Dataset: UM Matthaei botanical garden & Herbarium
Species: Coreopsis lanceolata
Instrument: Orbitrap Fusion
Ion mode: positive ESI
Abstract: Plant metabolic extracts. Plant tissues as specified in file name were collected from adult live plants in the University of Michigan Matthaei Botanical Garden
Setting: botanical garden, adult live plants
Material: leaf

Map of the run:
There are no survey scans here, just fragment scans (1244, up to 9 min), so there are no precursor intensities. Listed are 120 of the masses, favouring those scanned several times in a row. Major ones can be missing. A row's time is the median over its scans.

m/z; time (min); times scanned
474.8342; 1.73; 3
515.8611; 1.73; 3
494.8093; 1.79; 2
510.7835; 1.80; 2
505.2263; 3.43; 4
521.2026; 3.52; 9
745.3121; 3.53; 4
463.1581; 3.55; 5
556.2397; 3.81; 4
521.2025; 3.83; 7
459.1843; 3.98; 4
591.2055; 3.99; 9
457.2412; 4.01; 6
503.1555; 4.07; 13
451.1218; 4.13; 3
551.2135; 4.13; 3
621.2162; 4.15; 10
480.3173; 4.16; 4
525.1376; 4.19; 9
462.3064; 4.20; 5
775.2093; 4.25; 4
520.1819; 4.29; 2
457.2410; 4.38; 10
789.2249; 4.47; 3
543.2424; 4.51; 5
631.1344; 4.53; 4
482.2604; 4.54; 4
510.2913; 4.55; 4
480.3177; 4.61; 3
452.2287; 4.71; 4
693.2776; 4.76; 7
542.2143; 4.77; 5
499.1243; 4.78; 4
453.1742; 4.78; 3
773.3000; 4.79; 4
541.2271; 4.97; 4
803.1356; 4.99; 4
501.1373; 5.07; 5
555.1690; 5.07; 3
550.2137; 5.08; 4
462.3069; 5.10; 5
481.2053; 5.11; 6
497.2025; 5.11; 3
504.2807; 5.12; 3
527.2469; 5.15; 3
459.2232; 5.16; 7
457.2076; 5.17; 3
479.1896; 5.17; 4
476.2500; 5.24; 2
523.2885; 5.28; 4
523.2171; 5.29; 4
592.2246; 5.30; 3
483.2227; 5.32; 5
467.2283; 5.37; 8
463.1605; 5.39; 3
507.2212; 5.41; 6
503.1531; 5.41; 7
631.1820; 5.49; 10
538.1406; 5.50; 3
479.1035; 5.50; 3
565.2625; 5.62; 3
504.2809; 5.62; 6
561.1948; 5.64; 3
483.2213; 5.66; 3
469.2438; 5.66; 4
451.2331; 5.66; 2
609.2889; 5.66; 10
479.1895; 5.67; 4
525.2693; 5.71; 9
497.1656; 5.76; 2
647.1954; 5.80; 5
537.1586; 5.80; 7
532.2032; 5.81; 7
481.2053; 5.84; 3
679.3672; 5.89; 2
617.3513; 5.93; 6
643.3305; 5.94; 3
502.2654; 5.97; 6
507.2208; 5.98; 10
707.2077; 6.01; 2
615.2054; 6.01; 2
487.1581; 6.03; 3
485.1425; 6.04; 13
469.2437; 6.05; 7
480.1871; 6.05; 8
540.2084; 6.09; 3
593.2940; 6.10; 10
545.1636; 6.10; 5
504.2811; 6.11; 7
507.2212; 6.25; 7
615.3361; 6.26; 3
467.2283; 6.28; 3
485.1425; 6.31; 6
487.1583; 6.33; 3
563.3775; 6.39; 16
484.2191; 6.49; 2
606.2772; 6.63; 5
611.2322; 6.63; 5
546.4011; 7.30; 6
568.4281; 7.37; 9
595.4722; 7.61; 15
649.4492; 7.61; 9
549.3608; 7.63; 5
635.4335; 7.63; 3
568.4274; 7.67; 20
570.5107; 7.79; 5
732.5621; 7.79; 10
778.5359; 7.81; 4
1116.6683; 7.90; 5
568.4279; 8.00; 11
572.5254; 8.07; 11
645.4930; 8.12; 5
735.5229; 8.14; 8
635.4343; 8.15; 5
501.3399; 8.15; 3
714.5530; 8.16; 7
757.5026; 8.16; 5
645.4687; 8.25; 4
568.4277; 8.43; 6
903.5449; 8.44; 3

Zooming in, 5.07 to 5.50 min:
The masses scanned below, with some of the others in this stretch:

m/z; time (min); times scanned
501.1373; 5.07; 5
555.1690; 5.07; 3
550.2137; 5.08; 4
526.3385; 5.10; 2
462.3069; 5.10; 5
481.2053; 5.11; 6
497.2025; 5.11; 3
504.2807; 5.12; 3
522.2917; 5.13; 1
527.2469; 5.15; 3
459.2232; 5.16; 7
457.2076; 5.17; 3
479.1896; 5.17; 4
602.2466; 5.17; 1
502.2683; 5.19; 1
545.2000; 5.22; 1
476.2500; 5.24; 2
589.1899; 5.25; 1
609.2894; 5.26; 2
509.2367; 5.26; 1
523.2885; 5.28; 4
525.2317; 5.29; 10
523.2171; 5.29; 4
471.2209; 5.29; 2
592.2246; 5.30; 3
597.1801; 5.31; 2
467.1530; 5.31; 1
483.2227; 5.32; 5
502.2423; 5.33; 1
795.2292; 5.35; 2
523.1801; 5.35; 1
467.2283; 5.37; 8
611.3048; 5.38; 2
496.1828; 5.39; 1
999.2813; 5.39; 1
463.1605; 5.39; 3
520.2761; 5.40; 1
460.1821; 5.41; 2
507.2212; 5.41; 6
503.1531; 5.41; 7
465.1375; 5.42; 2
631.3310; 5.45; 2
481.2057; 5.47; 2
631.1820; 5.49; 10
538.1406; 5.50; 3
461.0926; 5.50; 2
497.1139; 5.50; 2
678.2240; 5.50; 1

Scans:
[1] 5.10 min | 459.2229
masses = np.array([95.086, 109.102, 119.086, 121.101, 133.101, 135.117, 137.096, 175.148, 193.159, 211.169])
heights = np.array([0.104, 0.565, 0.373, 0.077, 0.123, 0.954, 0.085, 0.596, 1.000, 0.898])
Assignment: [M+H]+ of C22H34O10; a weak lead is CC1=CC(=O)CC(C)(C)C1CCC(C)OC1OC(COC(=O)CC(=O)O)C(O)C(O)C1O or something close to it. Confidence 0.70. Likely class: Fatty Acyls.
Peak assignments:
- 211.169 = C13H23O2+
- 193.159 = C13H21O+
- 175.148 = C13H19+
- 137.096 = C9H13O+
- 135.117 = C10H15+
- 133.101 = C10H13+
- 121.101 = C9H13+
- 119.086 = C9H11+
- 109.102 = C8H13+
- 95.086 = C7H11+

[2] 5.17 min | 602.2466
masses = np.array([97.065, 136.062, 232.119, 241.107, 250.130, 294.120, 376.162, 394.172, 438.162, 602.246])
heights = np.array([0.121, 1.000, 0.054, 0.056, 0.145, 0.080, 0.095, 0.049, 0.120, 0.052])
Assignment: Tentative composition C27H40NO14+. A better scan would help confirm this. Some main peaks are unassigned, so the spectrum may be mixed.

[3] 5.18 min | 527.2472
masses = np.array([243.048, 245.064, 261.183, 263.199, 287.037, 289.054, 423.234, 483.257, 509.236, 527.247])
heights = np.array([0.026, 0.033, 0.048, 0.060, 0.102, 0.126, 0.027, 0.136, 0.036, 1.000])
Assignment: C24H40NaO11+; most likely C24H40O11 as [M+Na]+. No structure assigned. Confidence 0.86.
Peak assignments:
- 527.247 = C24H40NaO11+ (precursor)
- 509.236 = C24H38NaO10+
- 483.257 = C23H40NaO9+
- 423.234 = C21H36NaO7+
- 289.054 = C9H14NaO9+
- 287.037 = C9H12NaO9+
- 263.199 = C15H28NaO2+
- 261.183 = C15H26NaO2+
- 245.064 = C8H14NaO7+
- 243.048 = C8H12NaO7+

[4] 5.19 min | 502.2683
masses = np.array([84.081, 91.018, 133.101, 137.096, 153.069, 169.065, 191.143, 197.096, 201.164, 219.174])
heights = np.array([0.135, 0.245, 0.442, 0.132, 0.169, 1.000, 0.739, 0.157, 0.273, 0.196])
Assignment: Fragments with one fitting formula: 137.096 C9H13O+, 133.101 C10H13+, 84.081 C5H10N+. Candidate ion formulas, none certain: C21H44NO10S+, score 0.10.

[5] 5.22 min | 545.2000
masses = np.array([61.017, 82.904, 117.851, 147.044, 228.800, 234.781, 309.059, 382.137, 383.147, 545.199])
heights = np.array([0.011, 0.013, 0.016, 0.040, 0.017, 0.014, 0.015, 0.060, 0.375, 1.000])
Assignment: Tentative composition C26H34NaO11+. Confidence 0.87.
Peak assignments:
- 545.199 = C26H34NaO11+ (precursor)
- 383.147 = C20H24NaO6+
- 147.044 = C9H7O2+

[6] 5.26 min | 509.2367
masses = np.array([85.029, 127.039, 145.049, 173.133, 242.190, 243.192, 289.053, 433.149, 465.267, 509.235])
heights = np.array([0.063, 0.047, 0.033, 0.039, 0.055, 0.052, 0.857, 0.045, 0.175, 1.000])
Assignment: Tentative composition C24H38NaO10+. A better scan would help confirm this. Confidence 0.76.
Peak assignments:
- 509.235 = C24H38NaO10+ (precursor)
- 289.053 = C9H14NaO9+
- 173.133 = C13H17+
- 127.039 = C6H7O3+
- 85.029 = C4H5O2+

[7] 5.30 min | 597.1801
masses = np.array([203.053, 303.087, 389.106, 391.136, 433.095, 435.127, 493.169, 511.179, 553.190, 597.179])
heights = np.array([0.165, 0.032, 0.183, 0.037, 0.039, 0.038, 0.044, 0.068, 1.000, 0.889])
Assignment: C25H34NaO15+; most likely C25H34O15 as [M+Na]+. No structure assigned. Confidence 0.92.
Peak assignments:
- 597.179 = C25H34NaO15+ (precursor)
- 553.190 = C24H34NaO13+
- 511.179 = C22H32NaO12+
- 493.169 = C22H30NaO11+
- 389.106 = C14H22NaO11+
- 203.053 = C6H12NaO6+

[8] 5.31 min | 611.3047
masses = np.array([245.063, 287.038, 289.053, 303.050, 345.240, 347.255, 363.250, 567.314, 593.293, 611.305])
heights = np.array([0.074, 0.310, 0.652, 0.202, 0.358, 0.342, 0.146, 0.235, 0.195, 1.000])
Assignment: C29H48NaO12+; most likely C29H48O12 as [M+Na]+. No structure assigned. Confidence 0.96. Likely class: Prenol lipids.
Peak assignments:
- 611.305 = C29H48NaO12+ (precursor)
- 593.293 = C29H46NaO11+
- 567.314 = C28H48NaO10+
- 363.250 = C20H36NaO4+
- 347.255 = C20H36NaO3+
- 345.240 = C20H34NaO3+
- 303.050 = C15H11O7+
- 289.053 = C9H14NaO9+
- 287.038 = C9H12NaO9+
- 245.063 = C8H14NaO7+

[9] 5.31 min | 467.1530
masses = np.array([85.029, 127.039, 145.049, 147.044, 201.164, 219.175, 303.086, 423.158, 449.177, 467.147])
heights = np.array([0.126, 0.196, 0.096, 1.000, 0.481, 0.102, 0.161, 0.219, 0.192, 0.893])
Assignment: Fragments with one fitting formula: 127.039 C6H7O3+, 85.029 C4H5O2+. Candidate ion formulas, none certain: C20H28NaO11+, score 0.30; C26H27O6S+, score 0.10.

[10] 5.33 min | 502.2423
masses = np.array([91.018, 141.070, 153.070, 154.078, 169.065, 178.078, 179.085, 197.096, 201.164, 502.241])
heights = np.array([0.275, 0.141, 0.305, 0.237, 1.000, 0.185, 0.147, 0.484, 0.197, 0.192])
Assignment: Tentative composition C25H37NNaO8+. Another ion of the same compound would help confirm this. Confidence 0.53.
Peak assignments:
- 502.241 = C25H37NNaO8+ (precursor)
- 201.164 = C15H21+
- 197.096 = C14H13O+
- 179.085 = C14H11+
- 178.078 = C14H10+•
- 169.065 = C12H9O+
- 154.078 = C12H10+•
- 153.070 = C12H9+
- 141.070 = C11H9+

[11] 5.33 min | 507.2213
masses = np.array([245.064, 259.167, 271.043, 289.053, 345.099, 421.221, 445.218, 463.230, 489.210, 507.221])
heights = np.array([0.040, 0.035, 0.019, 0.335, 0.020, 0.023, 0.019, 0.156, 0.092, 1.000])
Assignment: C24H36NaO10+; most likely C24H36O10 as [M+Na]+. No structure assigned. Confidence 0.97. Likely class: Prenol lipids.
Peak assignments:
- 507.221 = C24H36NaO10+ (precursor)
- 489.210 = C24H34NaO9+
- 463.230 = C23H36NaO8+
- 421.221 = C21H34NaO7+
- 289.053 = C9H14NaO9+
- 271.043 = C9H12NaO8+
- 259.167 = C15H24NaO2+
- 245.064 = C8H14NaO7+

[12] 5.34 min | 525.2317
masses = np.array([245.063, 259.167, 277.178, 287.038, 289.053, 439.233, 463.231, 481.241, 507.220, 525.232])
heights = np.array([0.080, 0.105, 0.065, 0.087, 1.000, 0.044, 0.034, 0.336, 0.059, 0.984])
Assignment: C24H38NaO11+; most likely C24H38O11 as [M+Na]+. No structure assigned. Confidence 0.95.
Peak assignments:
- 525.232 = C24H38NaO11+ (precursor)
- 507.220 = C24H36NaO10+
- 481.241 = C23H38NaO9+
- 289.053 = C9H14NaO9+
- 287.038 = C9H12NaO9+
- 277.178 = C15H26NaO3+
- 259.167 = C15H24NaO2+
- 245.063 = C8H14NaO7+

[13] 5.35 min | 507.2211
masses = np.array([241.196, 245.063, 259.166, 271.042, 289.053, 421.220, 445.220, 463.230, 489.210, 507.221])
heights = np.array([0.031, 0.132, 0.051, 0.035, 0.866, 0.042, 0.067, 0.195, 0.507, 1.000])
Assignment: C24H36NaO10+; most likely C24H36O10 as [M+Na]+. No structure assigned. Confidence 0.96.
Peak assignments:
- 507.221 = C24H36NaO10+ (precursor)
- 489.210 = C24H34NaO9+
- 463.230 = C23H36NaO8+
- 445.220 = C23H34NaO7+
- 421.220 = C21H34NaO7+
- 289.053 = C9H14NaO9+
- 259.166 = C15H24NaO2+
- 245.063 = C8H14NaO7+

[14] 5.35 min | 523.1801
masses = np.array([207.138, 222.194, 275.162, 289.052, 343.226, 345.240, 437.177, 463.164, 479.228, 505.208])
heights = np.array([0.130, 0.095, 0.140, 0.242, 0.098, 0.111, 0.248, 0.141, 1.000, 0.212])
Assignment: Tentative composition C23H32NaO12+. A better scan would help confirm this.

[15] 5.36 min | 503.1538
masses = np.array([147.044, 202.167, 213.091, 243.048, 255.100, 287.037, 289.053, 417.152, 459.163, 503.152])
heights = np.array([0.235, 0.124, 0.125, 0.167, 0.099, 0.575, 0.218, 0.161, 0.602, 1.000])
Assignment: C23H28NaO11+; most likely C23H28O11 as [M+Na]+. No structure assigned. Confidence 0.95.
Peak assignments:
- 503.152 = C23H28NaO11+ (precursor)
- 459.163 = C22H28NaO9+
- 417.152 = C20H26NaO8+
- 289.053 = C9H14NaO9+
- 287.037 = C9H12NaO9+
- 255.100 = C14H16NaO3+
- 243.048 = C8H12NaO7+
- 213.091 = C14H13O2+
- 147.044 = C9H7O2+

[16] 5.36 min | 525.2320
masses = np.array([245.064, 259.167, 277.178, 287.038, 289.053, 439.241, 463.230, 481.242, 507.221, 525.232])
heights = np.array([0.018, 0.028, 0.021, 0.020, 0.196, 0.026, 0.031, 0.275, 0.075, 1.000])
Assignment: C24H38NaO11+; most likely C24H38O11 as [M+Na]+. No structure assigned. Confidence 0.92.
Peak assignments:
- 525.232 = C24H38NaO11+ (precursor)
- 507.221 = C24H36NaO10+
- 481.242 = C23H38NaO9+
- 463.230 = C23H36NaO8+
- 289.053 = C9H14NaO9+
- 287.038 = C9H12NaO9+
- 277.178 = C15H26NaO3+
- 259.167 = C15H24NaO2+
- 245.064 = C8H14NaO7+

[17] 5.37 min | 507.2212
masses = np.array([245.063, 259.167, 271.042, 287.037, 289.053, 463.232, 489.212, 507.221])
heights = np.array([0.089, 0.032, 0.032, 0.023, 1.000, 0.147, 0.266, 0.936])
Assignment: C24H36NaO10+; most likely C24H36O10 as [M+Na]+. No structure assigned. Confidence 0.98. Likely class: Prenol lipids.
Peak assignments:
- 507.221 = C24H36NaO10+ (precursor)
- 489.212 = C24H34NaO9+
- 463.232 = C23H36NaO8+
- 289.053 = C9H14NaO9+
- 245.063 = C8H14NaO7+

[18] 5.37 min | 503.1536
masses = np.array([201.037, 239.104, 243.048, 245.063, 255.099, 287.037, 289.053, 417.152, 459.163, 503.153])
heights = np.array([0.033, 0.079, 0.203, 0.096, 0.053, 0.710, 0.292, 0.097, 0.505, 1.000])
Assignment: C23H28NaO11+; most likely C23H28O11 as [M+Na]+. No structure assigned. Confidence 0.99.
Peak assignments:
- 503.153 = C23H28NaO11+ (precursor)
- 459.163 = C22H28NaO9+
- 417.152 = C20H26NaO8+
- 289.053 = C9H14NaO9+
- 287.037 = C9H12NaO9+
- 255.099 = C14H16NaO3+
- 245.063 = C8H14NaO7+
- 243.048 = C8H12NaO7+
- 239.104 = C14H16NaO2+
- 201.037 = C6H10NaO6+

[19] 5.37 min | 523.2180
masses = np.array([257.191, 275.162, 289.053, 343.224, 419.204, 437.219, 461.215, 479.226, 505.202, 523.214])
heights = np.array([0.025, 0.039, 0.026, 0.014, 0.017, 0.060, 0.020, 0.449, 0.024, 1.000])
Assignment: C24H36NaO11+; most likely C24H36O11 as [M+Na]+. No structure assigned. Confidence 0.97.
Peak assignments:
- 523.214 = C24H36NaO11+ (precursor)
- 479.226 = C23H36NaO9+
- 461.215 = C23H34NaO8+
- 437.219 = C23H33O8+
- 289.053 = C9H14NaO9+
- 275.162 = C15H24NaO3+
- 257.191 = C18H25O+

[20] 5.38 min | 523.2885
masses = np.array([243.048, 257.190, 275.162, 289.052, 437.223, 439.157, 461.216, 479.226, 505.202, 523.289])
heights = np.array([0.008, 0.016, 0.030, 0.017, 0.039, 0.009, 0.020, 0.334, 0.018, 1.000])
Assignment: C26H44NaO9+; most likely C26H44O9 as [M+Na]+. No structure assigned. Confidence 0.95.
Peak assignments:
- 523.289 = C26H44NaO9+ (precursor)
- 479.226 = C23H36NaO9+
- 289.052 = C9H14NaO9+
- 275.162 = C15H24NaO3+
- 257.190 = C18H25O+

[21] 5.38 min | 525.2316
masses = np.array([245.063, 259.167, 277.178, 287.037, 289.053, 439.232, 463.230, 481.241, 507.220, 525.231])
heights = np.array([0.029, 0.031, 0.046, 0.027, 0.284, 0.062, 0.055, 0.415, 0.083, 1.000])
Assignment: C24H38NaO11+; most likely C24H38O11 as [M+Na]+. No structure assigned. Confidence 0.98.
Peak assignments:
- 525.231 = C24H38NaO11+ (precursor)
- 507.220 = C24H36NaO10+
- 481.241 = C23H38NaO9+
- 463.230 = C23H36NaO8+
- 439.232 = C21H36NaO8+
- 289.053 = C9H14NaO9+
- 287.037 = C9H12NaO9+
- 277.178 = C15H26NaO3+
- 259.167 = C15H24NaO2+
- 245.063 = C8H14NaO7+

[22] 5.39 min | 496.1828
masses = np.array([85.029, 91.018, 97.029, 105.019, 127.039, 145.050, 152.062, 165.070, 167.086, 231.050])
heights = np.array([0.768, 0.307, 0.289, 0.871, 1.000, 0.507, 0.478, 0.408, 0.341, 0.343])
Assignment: C23H30NO11+; most likely C23H26O11 as [M+NH4]+. No structure assigned. Confidence 0.97.
Peak assignments:
- 231.050 = C9H11O7+
- 167.086 = C13H11+
- 165.070 = C13H9+
- 152.062 = C12H8+•
- 145.050 = C6H9O4+
- 127.039 = C6H7O3+
- 105.019 = C3H5O4+
- 97.029 = C5H5O2+
- 85.029 = C4H5O2+

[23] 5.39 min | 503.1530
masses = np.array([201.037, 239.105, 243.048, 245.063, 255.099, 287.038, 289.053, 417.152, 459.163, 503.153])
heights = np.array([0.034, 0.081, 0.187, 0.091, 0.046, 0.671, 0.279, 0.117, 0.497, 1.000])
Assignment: C23H28NaO11+; most likely C23H28O11 as [M+Na]+. No structure assigned. Confidence 0.99.
Peak assignments:
- 503.153 = C23H28NaO11+ (precursor)
- 459.163 = C22H28NaO9+
- 417.152 = C20H26NaO8+
- 289.053 = C9H14NaO9+
- 287.038 = C9H12NaO9+
- 255.099 = C14H16NaO3+
- 245.063 = C8H14NaO7+
- 243.048 = C8H12NaO7+
- 239.105 = C14H16NaO2+
- 201.037 = C6H10NaO6+

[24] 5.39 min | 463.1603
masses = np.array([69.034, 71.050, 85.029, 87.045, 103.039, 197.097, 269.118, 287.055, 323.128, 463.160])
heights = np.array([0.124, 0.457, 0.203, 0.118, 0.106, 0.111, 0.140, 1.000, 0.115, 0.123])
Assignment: Tentative composition C23H27O10+. Confidence 0.65.
Peak assignments:
- 463.160 = C23H27O10+ (precursor)
- 323.128 = C20H19O4+
- 287.055 = C15H11O6+
- 269.118 = C17H17O3+
- 197.097 = C14H13O+
- 103.039 = C4H7O3+
- 87.045 = C4H7O2+
- 85.029 = C4H5O2+
- 71.050 = C4H7O+
- 69.034 = C4H5O+

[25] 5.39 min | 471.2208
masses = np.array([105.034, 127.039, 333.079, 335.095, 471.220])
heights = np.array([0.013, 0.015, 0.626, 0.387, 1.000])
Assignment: C21H36NaO10+; most likely C21H36O10 as [M+Na]+. No structure assigned. Confidence 0.99.
Peak assignments:
- 471.220 = C21H36NaO10+ (precursor)
- 335.095 = C11H20NaO10+
- 333.079 = C11H18NaO10+
Candidates for C21H36O10 [M+Na]+, with the chance of each:
- 9% CC(C)=CCCC(C)=CCOC1OC(COC2OC(CO)C(O)C2O)C(O)C(O)C1O
- 6% Linalyl beta-vicianoside, C=CC(C)(CCC=C(C)C)OC1OC(COC2OCC(O)C(O)C2O)C(O)C(O)C1O
- 5% C=CC(C)(CCC=C(C)C)OC1OC(COC2OC(CO)C(O)C2O)C(O)C(O)C1O
- 4% C=CC(C)(CCC=C(C)C)OC1OC(COC2OCC(O)(CO)C2O)C(O)C(O)C1O
- 76% not listed

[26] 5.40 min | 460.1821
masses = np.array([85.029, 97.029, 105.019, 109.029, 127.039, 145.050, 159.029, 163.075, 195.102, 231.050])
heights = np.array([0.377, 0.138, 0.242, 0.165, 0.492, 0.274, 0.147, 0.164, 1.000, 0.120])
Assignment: C20H30NO11+; most likely C20H26O11 as [M+NH4]+. No structure assigned. Confidence 0.99.
Peak assignments:
- 231.050 = C9H11O7+
- 195.102 = C11H15O3+
- 163.075 = C10H11O2+
- 159.029 = C6H7O5+
- 145.050 = C6H9O4+
- 127.039 = C6H7O3+
- 109.029 = C6H5O2+
- 105.019 = C3H5O4+
- 97.029 = C5H5O2+
- 85.029 = C4H5O2+
Candidates for C20H26O11 [M+NH4]+, with the chance of each:
- 11% C=CCc1cc(OC)c(OC2OC(COC(=O)CC(=O)O)C(O)C(O)C2O)c(OC)c1 (in silico)
- 89% not listed

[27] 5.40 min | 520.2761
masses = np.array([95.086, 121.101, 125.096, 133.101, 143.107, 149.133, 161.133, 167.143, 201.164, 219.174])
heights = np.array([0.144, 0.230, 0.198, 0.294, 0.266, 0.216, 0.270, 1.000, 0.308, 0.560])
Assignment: C24H42NO11+; most likely C24H38O11 as [M+NH4]+. No structure assigned. Confidence 0.95.
Peak assignments:
- 219.174 = C15H23O+
- 201.164 = C15H21+
- 167.143 = C11H19O+
- 161.133 = C12H17+
- 149.133 = C11H17+
- 143.107 = C8H15O2+
- 133.101 = C10H13+
- 125.096 = C8H13O+
- 121.101 = C9H13+
- 95.086 = C7H11+

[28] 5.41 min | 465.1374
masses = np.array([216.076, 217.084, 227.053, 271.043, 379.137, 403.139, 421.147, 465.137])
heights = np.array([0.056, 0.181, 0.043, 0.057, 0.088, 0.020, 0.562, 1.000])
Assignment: Comes out with scan 26, and together they fit one molecule, C20H26O11, as [M+NH4]+ there and [M+Na]+ here. The ion is then C20H26NaO11+.
Peak assignments:
- 465.137 = C20H26NaO11+ (precursor)
- 421.147 = C19H26NaO9+
- 379.137 = C17H24NaO8+
- 271.043 = C9H12NaO8+
- 227.053 = C8H12NaO6+
- 217.084 = C11H14NaO3+
Candidates for C20H26O11 [M+Na]+, with the chance of each:
- 18% CC=Cc1cc(OC)c(OC2OC(COC(=O)CC(=O)O)C(O)C(O)C2O)c(OC)c1 (in silico)
- 82% not listed

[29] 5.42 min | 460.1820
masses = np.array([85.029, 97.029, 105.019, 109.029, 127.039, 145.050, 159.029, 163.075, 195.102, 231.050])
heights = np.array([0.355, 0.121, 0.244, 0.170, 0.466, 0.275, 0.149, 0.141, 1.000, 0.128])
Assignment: C20H30NO11+; most likely C20H26O11 as [M+NH4]+. No structure assigned. Confidence 0.99.
Peak assignments:
- 231.050 = C9H11O7+
- 195.102 = C11H15O3+
- 163.075 = C10H11O2+
- 159.029 = C6H7O5+
- 145.050 = C6H9O4+
- 127.039 = C6H7O3+
- 109.029 = C6H5O2+
- 105.019 = C3H5O4+
- 97.029 = C5H5O2+
- 85.029 = C4H5O2+
Candidates for C20H26O11 [M+NH4]+, with the chance of each:
- 11% C=CCc1cc(OC)c(OC2OC(COC(=O)CC(=O)O)C(O)C(O)C2O)c(OC)c1 (in silico)
- 89% not listed

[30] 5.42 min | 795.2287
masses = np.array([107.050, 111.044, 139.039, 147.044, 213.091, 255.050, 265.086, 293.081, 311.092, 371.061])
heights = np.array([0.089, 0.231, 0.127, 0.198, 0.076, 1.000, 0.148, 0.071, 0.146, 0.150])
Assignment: Fragments with one fitting formula: 107.050 C7H7O+.

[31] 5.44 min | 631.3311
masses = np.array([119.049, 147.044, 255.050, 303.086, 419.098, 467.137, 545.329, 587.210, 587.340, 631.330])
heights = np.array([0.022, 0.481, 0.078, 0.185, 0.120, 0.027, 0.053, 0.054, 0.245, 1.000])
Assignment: C29H52NaO13+; most likely C29H52O13 as [M+Na]+. No structure assigned. A better scan would help confirm this. Confidence 0.75.
Peak assignments:
- 631.330 = C29H52NaO13+ (precursor)
- 587.340 = C28H52NaO11+
- 545.329 = C26H50NaO10+
- 303.086 = C16H15O6+
- 255.050 = C11H11O7+
- 147.044 = C9H7O2+
- 119.049 = C8H7O+

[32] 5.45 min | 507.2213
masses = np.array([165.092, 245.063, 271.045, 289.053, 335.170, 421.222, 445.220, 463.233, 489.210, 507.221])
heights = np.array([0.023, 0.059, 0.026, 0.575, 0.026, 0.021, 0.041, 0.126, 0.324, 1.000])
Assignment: C24H36NaO10+; most likely C24H36O10 as [M+Na]+. No structure assigned. Confidence 0.95.
Peak assignments:
- 507.221 = C24H36NaO10+ (precursor)
- 489.210 = C24H34NaO9+
- 463.233 = C23H36NaO8+
- 445.220 = C23H34NaO7+
- 289.053 = C9H14NaO9+
- 271.045 = C11H11O8+
- 245.063 = C8H14NaO7+
- 165.092 = C10H13O2+

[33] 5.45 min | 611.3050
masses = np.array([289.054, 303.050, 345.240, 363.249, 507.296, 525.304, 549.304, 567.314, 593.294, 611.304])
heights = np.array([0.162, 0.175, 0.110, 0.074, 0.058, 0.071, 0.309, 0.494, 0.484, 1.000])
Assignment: C29H48NaO12+; most likely C29H48O12 as [M+Na]+. No structure assigned. Confidence 0.94. Likely class: Prenol lipids.
Peak assignments:
- 611.304 = C29H48NaO12+ (precursor)
- 593.294 = C29H46NaO11+
- 567.314 = C28H48NaO10+
- 549.304 = C28H46NaO9+
- 525.304 = C26H46NaO9+
- 363.249 = C20H36NaO4+
- 345.240 = C20H34NaO3+
- 303.050 = C15H11O7+
- 289.054 = C9H14NaO9+

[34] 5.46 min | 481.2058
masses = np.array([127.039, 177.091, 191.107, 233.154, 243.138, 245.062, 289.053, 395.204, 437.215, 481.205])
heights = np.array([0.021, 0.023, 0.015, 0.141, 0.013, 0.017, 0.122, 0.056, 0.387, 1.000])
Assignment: C22H34NaO10+; most likely C22H34O10 as [M+Na]+. No structure assigned. Confidence 0.95.
Peak assignments:
- 481.205 = C22H34NaO10+ (precursor)
- 437.215 = C21H34NaO8+
- 395.204 = C19H32NaO7+
- 289.053 = C9H14NaO9+
- 245.062 = C8H14NaO7+
- 233.154 = C15H21O2+
- 177.091 = C11H13O2+
- 127.039 = C6H7O3+
Candidates for C22H34O10 [M+Na]+, with the chance of each:
- 29% CC1=CC(=O)CC(C)(C)C1CCC(C)OC1OC(COC(=O)CC(=O)O)C(O)C(O)C1O
- 71% not listed

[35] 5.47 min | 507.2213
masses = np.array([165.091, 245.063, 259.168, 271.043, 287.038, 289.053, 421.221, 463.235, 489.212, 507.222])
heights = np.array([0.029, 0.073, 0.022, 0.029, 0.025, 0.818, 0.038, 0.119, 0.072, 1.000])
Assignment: C24H36NaO10+; most likely C24H36O10 as [M+Na]+. No structure assigned. Confidence 0.98. Likely class: Prenol lipids.
Peak assignments:
- 507.222 = C24H36NaO10+ (precursor)
- 489.212 = C24H34NaO9+
- 421.221 = C21H34NaO7+
- 289.053 = C9H14NaO9+
- 245.063 = C8H14NaO7+

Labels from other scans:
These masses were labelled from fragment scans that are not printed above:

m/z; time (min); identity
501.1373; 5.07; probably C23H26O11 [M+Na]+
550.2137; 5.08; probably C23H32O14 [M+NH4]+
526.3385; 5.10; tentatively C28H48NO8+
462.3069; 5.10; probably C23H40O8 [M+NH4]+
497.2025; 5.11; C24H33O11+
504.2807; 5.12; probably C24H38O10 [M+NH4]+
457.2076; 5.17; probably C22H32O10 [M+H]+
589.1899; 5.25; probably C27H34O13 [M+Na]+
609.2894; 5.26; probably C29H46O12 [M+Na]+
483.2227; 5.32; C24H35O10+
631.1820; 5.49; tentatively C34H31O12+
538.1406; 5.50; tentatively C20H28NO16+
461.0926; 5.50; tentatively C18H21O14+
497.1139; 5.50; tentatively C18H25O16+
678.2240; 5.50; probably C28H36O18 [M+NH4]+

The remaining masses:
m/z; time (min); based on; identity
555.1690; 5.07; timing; probably [M+Na]+ of the molecule that gives 550.2137 (C23H32O14)
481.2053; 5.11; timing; probably [M+Na]+ of the molecule that gives 459.2232 (C22H34O10)
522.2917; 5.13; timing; probably [M+NH4]+ of the molecule that gives 527.2469 (C24H40O11)
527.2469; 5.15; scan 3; probably C24H40O11 [M+Na]+
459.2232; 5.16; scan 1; tentatively CC1=CC(=O)CC(C)(C)C1CCC(C)OC1OC(COC(=O)CC(=O)O)C(O)C(O)C1O or an isomer, C22H34O10 [M+H]+
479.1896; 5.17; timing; probably [M+Na]+ of the molecule that gives 457.2076 (C22H32O10)
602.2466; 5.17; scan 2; tentatively C27H40NO14+ (the spectrum may be mixed)
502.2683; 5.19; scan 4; unassigned
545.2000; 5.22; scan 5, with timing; tentatively C26H34NaO11+, though it may just be [M+2Na-H]+ of the molecule that gives 523.2171 (C24H36O11)
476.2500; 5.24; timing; probably [M+NH4]+ of the molecule that gives 459.2232 (C22H34O10)
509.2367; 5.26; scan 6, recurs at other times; tentatively C24H38NaO10+ (perhaps background, or a peak's tail)
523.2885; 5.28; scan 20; probably C26H44O9 [M+Na]+
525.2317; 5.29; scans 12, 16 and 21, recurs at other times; probably C24H38O11 [M+Na]+ (perhaps background, or a peak's tail)
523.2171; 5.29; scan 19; probably C24H36O11 [M+Na]+
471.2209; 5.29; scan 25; probably C21H36O10 [M+Na]+
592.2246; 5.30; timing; probably [M+NH4]+ of the molecule that gives 597.1801 (C25H34O15)
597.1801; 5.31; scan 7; probably C25H34O15 [M+Na]+
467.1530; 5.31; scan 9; unassigned
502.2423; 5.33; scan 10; tentatively C25H37NNaO8+
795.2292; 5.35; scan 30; unassigned
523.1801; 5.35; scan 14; tentatively C23H32NaO12+
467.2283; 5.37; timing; probably [M+H-2H2O]+ of the molecule that gives 520.2761 (C24H38O11)
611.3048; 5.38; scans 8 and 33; probably C29H48O12 [M+Na]+
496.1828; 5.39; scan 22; probably C23H26O11 [M+NH4]+
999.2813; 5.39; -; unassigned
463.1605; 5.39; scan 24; tentatively C23H27O10+
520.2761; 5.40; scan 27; probably C24H38O11 [M+NH4]+
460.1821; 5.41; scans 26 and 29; probably C20H26O11 [M+NH4]+
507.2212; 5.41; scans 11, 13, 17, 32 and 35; probably C24H36O10 [M+Na]+
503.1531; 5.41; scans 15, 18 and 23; probably C23H28O11 [M+Na]+
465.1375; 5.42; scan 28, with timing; probably [M+Na]+ of the molecule that gives 460.1821 (C20H26O11)
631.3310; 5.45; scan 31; probably C29H52O13 [M+Na]+
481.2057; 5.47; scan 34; probably C22H34O10 [M+Na]+

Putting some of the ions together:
- At 5.08 min, 2 masses probably come from one molecule, C23H32O14: 550.2137 [M+NH4]+ and 555.1690 [M+Na]+.
- At 5.15 min, 2 masses probably come from one molecule, C24H40O11: 527.2469 [M+Na]+ and 522.2917 [M+NH4]+.
- At 5.16 min, 3 masses probably come from one molecule, tentatively CC1=CC(=O)CC(C)(C)C1CCC(C)OC1OC(COC(=O)CC(=O)O)C(O)C(O)C1O or an isomer (C22H34O10): 459.2232 [M+H]+, 481.2053 [M+Na]+ and 476.2500 [M+NH4]+.
- At 5.17 min, 2 masses probably come from one molecule, C22H32O10: 457.2076 [M+H]+ and 479.1896 [M+Na]+.
- At 5.31 min, 2 masses probably come from one molecule, C25H34O15: 597.1801 [M+Na]+ and 592.2246 [M+NH4]+.
- At 5.40 min, 2 masses probably come from one molecule, C24H38O11: 520.2761 [M+NH4]+ and 467.2283 [M+H-2H2O]+.
- At 5.41 min, 2 masses probably come from one molecule, C20H26O11: 460.1821 [M+NH4]+ and 465.1375 [M+Na]+.